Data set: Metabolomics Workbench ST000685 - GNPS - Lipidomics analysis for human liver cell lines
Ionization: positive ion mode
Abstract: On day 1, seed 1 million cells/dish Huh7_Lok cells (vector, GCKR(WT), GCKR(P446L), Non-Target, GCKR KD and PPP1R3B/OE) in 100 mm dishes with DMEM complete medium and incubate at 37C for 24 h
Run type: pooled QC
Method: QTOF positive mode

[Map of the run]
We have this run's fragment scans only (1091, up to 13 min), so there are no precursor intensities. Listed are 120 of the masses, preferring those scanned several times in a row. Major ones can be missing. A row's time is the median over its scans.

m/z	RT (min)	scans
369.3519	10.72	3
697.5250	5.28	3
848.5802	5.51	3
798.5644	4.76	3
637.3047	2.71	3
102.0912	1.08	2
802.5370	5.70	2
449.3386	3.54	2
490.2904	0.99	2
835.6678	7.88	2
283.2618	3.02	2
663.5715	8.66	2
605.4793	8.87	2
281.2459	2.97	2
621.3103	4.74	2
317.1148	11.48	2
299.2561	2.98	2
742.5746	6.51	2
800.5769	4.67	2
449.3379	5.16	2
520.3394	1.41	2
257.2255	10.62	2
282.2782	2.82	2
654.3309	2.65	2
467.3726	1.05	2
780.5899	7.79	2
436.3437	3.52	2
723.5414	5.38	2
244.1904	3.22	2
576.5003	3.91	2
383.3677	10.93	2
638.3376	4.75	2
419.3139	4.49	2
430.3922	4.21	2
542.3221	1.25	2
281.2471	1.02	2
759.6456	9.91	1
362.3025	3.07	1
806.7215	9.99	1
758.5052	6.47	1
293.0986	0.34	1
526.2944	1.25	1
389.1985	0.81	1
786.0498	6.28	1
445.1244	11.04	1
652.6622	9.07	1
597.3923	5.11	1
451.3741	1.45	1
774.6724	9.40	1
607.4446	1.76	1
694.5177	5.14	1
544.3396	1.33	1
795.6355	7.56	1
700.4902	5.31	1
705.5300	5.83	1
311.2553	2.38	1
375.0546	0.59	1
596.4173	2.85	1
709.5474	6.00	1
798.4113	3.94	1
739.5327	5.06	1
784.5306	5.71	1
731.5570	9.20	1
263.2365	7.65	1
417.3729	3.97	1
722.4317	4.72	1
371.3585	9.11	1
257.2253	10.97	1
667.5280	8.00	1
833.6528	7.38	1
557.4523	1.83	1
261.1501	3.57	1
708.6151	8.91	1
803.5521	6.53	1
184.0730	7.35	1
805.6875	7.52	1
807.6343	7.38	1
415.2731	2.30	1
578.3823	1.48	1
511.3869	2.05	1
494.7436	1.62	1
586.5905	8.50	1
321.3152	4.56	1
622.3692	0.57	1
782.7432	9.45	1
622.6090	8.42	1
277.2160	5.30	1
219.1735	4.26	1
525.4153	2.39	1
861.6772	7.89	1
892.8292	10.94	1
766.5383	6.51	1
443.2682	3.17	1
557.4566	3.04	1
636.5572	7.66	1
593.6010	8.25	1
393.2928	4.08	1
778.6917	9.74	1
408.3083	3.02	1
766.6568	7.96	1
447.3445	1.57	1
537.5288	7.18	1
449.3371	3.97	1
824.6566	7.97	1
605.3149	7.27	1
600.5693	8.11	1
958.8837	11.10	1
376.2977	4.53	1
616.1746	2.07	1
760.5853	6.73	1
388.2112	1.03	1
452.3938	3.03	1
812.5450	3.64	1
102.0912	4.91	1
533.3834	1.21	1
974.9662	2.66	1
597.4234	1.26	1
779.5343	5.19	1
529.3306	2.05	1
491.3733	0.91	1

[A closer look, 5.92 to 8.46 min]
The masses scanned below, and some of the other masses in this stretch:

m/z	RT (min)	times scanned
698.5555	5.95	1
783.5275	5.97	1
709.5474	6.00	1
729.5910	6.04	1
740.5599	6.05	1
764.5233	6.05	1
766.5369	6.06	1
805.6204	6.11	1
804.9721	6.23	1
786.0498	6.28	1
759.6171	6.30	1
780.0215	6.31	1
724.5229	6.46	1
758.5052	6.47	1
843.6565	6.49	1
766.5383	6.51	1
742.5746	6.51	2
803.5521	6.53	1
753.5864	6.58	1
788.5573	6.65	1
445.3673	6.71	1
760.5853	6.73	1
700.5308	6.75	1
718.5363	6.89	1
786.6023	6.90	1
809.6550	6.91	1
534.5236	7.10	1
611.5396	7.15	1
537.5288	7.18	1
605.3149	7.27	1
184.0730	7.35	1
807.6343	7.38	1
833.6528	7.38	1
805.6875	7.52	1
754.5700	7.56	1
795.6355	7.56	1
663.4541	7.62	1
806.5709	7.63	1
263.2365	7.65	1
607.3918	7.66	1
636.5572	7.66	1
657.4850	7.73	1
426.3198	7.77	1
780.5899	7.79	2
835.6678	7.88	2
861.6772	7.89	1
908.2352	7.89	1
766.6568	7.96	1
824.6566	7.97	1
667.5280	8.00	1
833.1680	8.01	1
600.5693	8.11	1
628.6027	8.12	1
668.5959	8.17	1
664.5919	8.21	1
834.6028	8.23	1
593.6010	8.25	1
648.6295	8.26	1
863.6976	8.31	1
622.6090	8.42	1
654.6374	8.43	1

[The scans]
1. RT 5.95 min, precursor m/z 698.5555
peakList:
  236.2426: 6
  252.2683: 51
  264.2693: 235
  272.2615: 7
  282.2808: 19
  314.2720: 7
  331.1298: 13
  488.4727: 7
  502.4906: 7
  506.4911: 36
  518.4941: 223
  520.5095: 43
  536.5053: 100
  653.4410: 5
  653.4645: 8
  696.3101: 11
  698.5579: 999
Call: Level 3: HexCer 18:1;O2/16:1 | C40H75NO8 | [M+H]+.
Assigned peaks:
  252.2683 C17H34N+
  264.2693 C18H34N+
  282.2808 C18H36NO+
  506.4911 C33H64NO2+
  518.4941 C34H64NO2+
  520.5095 C34H66NO2+
  536.5053 C34H66NO3+
  698.5579 precursor

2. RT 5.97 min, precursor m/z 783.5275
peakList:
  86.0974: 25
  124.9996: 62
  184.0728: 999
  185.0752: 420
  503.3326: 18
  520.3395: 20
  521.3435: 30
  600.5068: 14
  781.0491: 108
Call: Probably PC 34:6;O, C42H72NO9P, as [M+NH4]+. (p = 0.74).
Assigned peaks:
  124.9996 C2H6O4P+
  184.0728 C5H15NO4P+

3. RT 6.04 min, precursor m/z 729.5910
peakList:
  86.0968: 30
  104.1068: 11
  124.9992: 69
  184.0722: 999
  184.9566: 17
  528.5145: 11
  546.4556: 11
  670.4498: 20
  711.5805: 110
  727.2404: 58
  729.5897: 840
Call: Fragments are those of a sphingomyelin. Mass fits SM 36:2;O2, C41H81N2O6P, as [M+H]+.
Assigned peaks:
  124.9992 C2H6O4P+
  184.0722 C5H15NO4P+
  711.5805 C41H80N2O5P+ (loss of H2O)
  729.5897 precursor

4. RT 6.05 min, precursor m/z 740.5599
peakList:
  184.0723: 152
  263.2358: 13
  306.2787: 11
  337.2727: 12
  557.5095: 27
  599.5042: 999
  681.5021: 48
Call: Ion formula C42H79NO7P+; adduct and structure open. (p = 0.91).
Assigned peaks:
  184.0723 C5H15NO4P+
  599.5042 C39H67O4+

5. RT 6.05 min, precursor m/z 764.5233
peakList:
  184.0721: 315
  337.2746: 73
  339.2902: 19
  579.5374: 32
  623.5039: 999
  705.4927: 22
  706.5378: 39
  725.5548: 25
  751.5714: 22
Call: Ion formula C43H75NO8P+; adduct and structure open. (p = 0.99).
Assigned peaks:
  184.0721 C5H15NO4P+
  337.2746 C21H37O3+
  623.5039 C41H67O4+

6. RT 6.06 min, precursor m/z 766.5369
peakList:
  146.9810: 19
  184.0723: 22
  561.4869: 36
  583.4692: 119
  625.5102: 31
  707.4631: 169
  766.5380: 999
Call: Ion formula C41H78NNaO8P+; adduct and structure open. (p = 0.98). Class: Glycerophospholipids.
Assigned peaks:
  146.9810 C2H5NaO4P+
  707.4631 C38H69NaO8P+ (loss of C3H9N)
  766.5380 precursor

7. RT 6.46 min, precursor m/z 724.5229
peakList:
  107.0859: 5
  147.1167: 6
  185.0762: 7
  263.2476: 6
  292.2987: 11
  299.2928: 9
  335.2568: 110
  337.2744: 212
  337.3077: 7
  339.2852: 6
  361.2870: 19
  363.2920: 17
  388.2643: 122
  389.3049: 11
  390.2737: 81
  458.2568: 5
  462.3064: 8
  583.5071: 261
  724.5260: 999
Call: Likely formula C41H74NO7P ([M+H]+, ion C41H75NO7P+). (p = 0.99).
Assigned peaks:
  292.2987 C20H38N+
  335.2568 C21H35O3+
  337.2744 C21H37O3+
  388.2643 C27H34NO+
  389.3049 C25H41O3+
  390.2737 C20H41NO4P+
  583.5071 C39H67O3+
  724.5260 precursor

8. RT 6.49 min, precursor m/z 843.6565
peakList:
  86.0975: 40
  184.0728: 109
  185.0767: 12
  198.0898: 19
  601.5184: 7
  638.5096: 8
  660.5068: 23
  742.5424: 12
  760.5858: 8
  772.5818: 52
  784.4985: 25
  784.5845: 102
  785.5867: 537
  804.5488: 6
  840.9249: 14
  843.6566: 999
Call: Mass differences fit C3H9N to 784.5845. Fragments with one fitting formula: 86.0975 C5H12N+. Formula: undetermined. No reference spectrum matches.

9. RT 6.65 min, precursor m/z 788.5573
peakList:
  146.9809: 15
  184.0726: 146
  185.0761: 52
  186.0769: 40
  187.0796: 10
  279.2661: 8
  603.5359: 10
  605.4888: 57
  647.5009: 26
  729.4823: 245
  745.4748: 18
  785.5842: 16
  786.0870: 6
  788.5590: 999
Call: Probably PC O-36:5, C44H80NO7P, as [M+Na]+. (p = 0.87).
Assigned peaks:
  146.9809 C2H5NaO4P+
  603.5359 C39H71O4+
  729.4823 C41H71NaO7P+ (loss of C3H9N)
  788.5590 precursor

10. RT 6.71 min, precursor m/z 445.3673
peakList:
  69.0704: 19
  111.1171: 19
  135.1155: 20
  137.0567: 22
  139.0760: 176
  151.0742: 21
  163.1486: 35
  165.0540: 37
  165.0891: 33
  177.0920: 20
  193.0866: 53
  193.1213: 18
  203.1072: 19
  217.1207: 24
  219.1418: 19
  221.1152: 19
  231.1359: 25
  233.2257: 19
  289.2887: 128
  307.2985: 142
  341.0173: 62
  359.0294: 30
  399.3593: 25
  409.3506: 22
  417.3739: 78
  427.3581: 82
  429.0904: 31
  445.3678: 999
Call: Ion formula C29H49O3+; adduct and structure open. (p = 0.98).
Assigned peaks:
  69.0704 C5H9+
  111.1171 C8H15+
  135.1155 C10H15+
  139.0760 C8H11O2+
  151.0742 C9H11O2+
  163.1486 C12H19+
  165.0540 C9H9O3+
  177.0920 C11H13O2+
  193.0866 C11H13O3+
  193.1213 C12H17O2+
  203.1072 C13H15O2+
  217.1207 C14H17O2+
  221.1152 C13H17O3+
  231.1359 C15H19O2+
  233.2257 C17H29+
  289.2887 C21H37+
  307.2985 C21H39O+
  399.3593 C28H47O+ (loss of CH2O2)
  417.3739 C28H49O2+ (loss of CO)
  427.3581 C29H47O2+ (loss of H2O)
  445.3678 precursor

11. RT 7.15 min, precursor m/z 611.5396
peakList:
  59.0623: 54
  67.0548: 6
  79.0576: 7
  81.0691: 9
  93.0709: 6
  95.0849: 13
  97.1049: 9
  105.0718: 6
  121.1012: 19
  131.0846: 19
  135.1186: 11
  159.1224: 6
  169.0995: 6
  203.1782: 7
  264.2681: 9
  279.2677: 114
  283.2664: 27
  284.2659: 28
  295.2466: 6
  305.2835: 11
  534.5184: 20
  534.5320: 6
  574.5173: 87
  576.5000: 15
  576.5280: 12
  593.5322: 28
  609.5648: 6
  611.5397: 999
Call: Mass differences fit H2O + NH3 to 576.5000. Fragments with one fitting formula: 121.1012 C9H13+, 95.0849 C7H11+, 93.0709 C7H9+, 67.0548 C5H7+. Formula: undetermined. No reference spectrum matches.

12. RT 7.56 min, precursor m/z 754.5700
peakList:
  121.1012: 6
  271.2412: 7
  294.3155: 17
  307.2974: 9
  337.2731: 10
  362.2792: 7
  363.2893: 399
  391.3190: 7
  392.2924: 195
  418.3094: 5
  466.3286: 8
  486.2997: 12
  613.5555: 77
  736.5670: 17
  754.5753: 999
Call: Tentatively the lipid PE O-38:4 (C43H80NO7P, [M+H]+). (p = 0.60).
Assigned peaks:
  294.3155 C20H40N+
  363.2893 C23H39O3+
  613.5555 C41H73O3+
  736.5670 C43H79NO6P+ (loss of H2O)
  754.5753 precursor

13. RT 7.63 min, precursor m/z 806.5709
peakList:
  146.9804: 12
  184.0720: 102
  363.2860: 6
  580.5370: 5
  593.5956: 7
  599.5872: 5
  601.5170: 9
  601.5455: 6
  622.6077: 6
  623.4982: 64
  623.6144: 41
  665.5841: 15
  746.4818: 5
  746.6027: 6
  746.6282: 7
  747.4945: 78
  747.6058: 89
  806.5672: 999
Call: Likely formula C46H80NO8P ([M+H]+, ion C46H81NO8P+). (p = 0.87). Class: Glycerophospholipids.
Assigned peaks:
  184.0720 C5H15NO4P+
  363.2860 C23H39O3+
  601.5170 C39H69O4+
  623.6144 C44H79O+
  665.5841 C45H77O3+
  747.4945 C43H72O8P+ (loss of C3H9N)
  806.5672 precursor

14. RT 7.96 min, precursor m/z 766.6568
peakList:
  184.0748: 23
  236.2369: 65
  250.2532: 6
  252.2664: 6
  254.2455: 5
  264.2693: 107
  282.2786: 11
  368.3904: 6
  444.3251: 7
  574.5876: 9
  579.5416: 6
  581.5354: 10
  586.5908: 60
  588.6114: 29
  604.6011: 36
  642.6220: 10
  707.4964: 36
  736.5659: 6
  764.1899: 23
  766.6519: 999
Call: Likely formula C46H89NO8 ([M+H-H2O]+, ion C46H88NO7+). (p = 0.93).
Assigned peaks:
  184.0748 C12H10NO+
  236.2369 C16H30N+
  250.2532 C17H32N+
  252.2664 C17H34N+
  254.2455 C16H32NO+
  264.2693 C18H34N+
  282.2786 C18H36NO+
  368.3904 C24H50NO+
  574.5876 C39H76NO+
  586.5908 C40H76NO+
  604.6011 C40H78NO2+
  642.6220 C43H80NO2+
  766.6519 precursor

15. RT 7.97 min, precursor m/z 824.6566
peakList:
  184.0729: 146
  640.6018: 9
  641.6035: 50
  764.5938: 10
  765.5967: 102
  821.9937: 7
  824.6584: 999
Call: Level 3: PC O-40:4 | C48H90NO7P | [M+H]+. Only the total of carbons and double bonds is known.
Assigned peaks:
  184.0729 C5H15NO4P+
  640.6018 C43H78NO2+
  764.5938 C45H83NO6P+ (loss of C3H8O)
  765.5967 C45H84NO6P+•
  824.6584 precursor

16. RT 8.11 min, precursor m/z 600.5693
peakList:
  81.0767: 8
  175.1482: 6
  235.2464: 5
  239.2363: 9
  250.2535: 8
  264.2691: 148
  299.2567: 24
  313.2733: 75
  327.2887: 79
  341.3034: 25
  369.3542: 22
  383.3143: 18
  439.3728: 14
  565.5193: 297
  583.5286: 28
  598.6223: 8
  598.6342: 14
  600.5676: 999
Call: Level 3: Cer 18:1;O2/22:2 | C40H75NO3 | [M+H-H2O]+.
Assigned peaks:
  264.2691 C18H34N+
  600.5676 precursor

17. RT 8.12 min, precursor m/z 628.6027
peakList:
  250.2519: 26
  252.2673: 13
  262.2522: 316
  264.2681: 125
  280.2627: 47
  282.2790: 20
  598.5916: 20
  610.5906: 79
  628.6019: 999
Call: Ion formula C42H78NO2+; adduct and structure open. (p = 1.00).
Assigned peaks:
  250.2519 C17H32N+
  252.2673 C17H34N+
  262.2522 C18H32N+
  264.2681 C18H34N+
  280.2627 C18H34NO+
  282.2790 C18H36NO+
  598.5916 C41H76NO+ (loss of CH2O)
  610.5906 C42H76NO+ (loss of H2O)
  628.6019 precursor

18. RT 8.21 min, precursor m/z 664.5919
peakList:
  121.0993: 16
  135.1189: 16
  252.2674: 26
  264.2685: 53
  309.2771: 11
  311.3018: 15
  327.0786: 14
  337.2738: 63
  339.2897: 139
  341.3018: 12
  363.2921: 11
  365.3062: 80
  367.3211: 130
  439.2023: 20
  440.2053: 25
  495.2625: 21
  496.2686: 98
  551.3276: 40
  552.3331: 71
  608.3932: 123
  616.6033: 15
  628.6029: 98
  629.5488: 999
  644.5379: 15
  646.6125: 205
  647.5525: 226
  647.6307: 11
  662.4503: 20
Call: Likely formula C41H74O5 ([M+NH4]+, ion C41H78NO5+). (p = 0.99). Class: Glycerolipids.
Assigned peaks:
  264.2685 C18H34N+
  337.2738 C21H37O3+
  339.2897 C21H39O3+
  365.3062 C23H41O3+
  367.3211 C23H43O3+
  629.5488 C41H73O4+ (loss of H2O + NH3)

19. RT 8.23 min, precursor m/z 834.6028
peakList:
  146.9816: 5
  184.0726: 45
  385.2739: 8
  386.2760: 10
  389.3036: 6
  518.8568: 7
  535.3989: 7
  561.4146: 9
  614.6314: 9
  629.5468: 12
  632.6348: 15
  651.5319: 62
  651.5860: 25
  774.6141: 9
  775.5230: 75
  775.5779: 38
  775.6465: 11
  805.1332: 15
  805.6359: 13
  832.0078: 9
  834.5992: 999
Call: Tentatively the lipid PC 40:6 (C48H84NO8P, [M+H]+). This spectrum alone may not be enough to confirm it. (p = 0.54).
Assigned peaks:
  184.0726 C5H15NO4P+
  385.2739 C25H37O3+
  389.3036 C25H41O3+
  629.5468 C41H73O4+
  632.6348 C42H82NO2+
  775.5230 C45H76O8P+ (loss of C3H9N)
  834.5992 precursor

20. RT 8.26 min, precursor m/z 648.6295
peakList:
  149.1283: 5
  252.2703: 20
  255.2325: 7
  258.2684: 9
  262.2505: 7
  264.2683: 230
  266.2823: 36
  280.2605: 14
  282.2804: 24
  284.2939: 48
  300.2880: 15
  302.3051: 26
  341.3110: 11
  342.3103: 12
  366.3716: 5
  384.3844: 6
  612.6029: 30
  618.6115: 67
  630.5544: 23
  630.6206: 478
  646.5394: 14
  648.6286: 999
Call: Lipid: Cer 18:1;O2/24:1 (C42H81NO3, [M+H]+).
Assigned peaks:
  264.2683 C18H34N+
  266.2823 C18H36N+
  282.2804 C18H36NO+
  284.2939 C18H38NO+
  302.3051 C18H40NO2+
  612.6029 C42H78NO+ (loss of 2 H2O)
  630.6206 C42H80NO2+ (loss of H2O)
  648.6286 precursor

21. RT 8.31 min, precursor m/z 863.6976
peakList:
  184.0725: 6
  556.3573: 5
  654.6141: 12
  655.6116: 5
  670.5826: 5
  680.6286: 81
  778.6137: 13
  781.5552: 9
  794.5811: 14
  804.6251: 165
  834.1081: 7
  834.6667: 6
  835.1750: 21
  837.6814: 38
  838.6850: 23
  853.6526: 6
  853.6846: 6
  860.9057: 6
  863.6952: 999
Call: [M+Na]+ of SM 44:2;O2, C49H97N2O6P. (p = 0.95).
Assigned peaks:
  804.6251 C46H88NNaO6P+ (loss of C3H9N)
  863.6952 precursor

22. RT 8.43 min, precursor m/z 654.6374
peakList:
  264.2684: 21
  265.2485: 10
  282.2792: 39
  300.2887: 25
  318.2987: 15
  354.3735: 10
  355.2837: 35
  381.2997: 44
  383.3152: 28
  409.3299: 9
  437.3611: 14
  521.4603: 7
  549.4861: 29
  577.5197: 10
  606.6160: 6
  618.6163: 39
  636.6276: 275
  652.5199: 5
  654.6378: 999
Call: Tentatively the lipid Cer 41:0;O3 (C41H83NO4, [M+H]+). (p = 0.68).
Assigned peaks:
  264.2684 C18H34N+
  282.2792 C18H36NO+
  300.2887 C18H38NO2+
  318.2987 C18H40NO3+
  355.2837 C21H39O4+
  618.6163 C41H80NO2+ (loss of 2 H2O)
  636.6276 C41H82NO3+ (loss of H2O)
  654.6378 precursor

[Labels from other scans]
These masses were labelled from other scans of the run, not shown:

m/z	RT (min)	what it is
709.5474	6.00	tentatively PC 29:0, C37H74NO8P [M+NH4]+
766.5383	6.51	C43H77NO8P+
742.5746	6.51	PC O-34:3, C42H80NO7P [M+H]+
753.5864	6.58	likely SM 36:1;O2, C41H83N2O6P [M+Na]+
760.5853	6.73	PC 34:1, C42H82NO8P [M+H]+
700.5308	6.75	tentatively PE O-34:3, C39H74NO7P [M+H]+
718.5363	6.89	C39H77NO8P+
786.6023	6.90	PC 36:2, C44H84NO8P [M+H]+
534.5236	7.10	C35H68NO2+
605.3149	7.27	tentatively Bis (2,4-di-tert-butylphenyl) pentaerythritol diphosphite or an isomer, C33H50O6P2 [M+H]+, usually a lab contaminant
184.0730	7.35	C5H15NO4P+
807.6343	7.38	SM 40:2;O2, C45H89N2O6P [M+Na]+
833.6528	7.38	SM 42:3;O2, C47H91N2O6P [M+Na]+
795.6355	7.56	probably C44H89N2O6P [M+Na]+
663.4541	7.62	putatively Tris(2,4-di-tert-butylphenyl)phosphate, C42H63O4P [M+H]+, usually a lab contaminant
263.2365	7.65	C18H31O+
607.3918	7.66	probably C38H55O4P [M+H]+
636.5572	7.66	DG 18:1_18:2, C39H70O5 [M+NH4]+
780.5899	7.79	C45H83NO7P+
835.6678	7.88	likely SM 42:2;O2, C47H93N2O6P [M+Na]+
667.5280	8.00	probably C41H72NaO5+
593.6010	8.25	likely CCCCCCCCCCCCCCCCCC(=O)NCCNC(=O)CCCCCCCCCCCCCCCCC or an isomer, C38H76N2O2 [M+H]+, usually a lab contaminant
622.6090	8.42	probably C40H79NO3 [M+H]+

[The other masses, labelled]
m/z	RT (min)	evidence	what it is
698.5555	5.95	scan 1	HexCer 18:1;O2/16:1, C40H75NO8 [M+H]+
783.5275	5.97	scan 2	likely PC 34:6;O, C42H72NO9P [M+NH4]+
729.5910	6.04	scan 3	SM 36:2;O2, C41H81N2O6P [M+H]+
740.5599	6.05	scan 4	C42H79NO7P+
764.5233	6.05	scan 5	C43H75NO8P+
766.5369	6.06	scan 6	C41H78NNaO8P+
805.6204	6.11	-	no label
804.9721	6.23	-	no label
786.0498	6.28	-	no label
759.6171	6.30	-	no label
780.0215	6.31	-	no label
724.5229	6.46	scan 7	probably C41H74NO7P [M+H]+
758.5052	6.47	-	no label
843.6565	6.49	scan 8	no label
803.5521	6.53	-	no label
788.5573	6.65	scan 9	likely PC O-36:5, C44H80NO7P [M+Na]+
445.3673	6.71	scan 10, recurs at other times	C29H49O3+ (perhaps background, or a peak's tail)
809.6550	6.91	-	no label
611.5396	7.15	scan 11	no label
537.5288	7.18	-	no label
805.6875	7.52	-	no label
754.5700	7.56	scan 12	tentatively PE O-38:4, C43H80NO7P [M+H]+
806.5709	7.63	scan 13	probably C46H80NO8P [M+H]+
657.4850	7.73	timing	probably [M+K]+ of the molecule that gives 636.5572 (DG 18:1_18:2)
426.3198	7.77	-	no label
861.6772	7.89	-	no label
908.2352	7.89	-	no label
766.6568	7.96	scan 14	probably C46H89NO8 [M+H-H2O]+
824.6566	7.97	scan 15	PC O-40:4, C48H90NO7P [M+H]+
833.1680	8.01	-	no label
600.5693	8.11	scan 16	Cer 18:1;O2/22:2, C40H75NO3 [M+H-H2O]+
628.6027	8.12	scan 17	C42H78NO2+
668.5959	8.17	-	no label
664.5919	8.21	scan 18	probably C41H74O5 [M+NH4]+
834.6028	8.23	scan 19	tentatively PC 40:6, C48H84NO8P [M+H]+
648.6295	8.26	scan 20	Cer 18:1;O2/24:1, C42H81NO3 [M+H]+
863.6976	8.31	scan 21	SM 44:2;O2, C49H97N2O6P [M+Na]+
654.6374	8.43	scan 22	tentatively Cer 41:0;O3, C41H83NO4 [M+H]+

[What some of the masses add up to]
- At 7.66 min, 2 masses probably come from one molecule, DG 18:1_18:2 (C39H70O5): 636.5572 [M+NH4]+ and 657.4850 [M+K]+.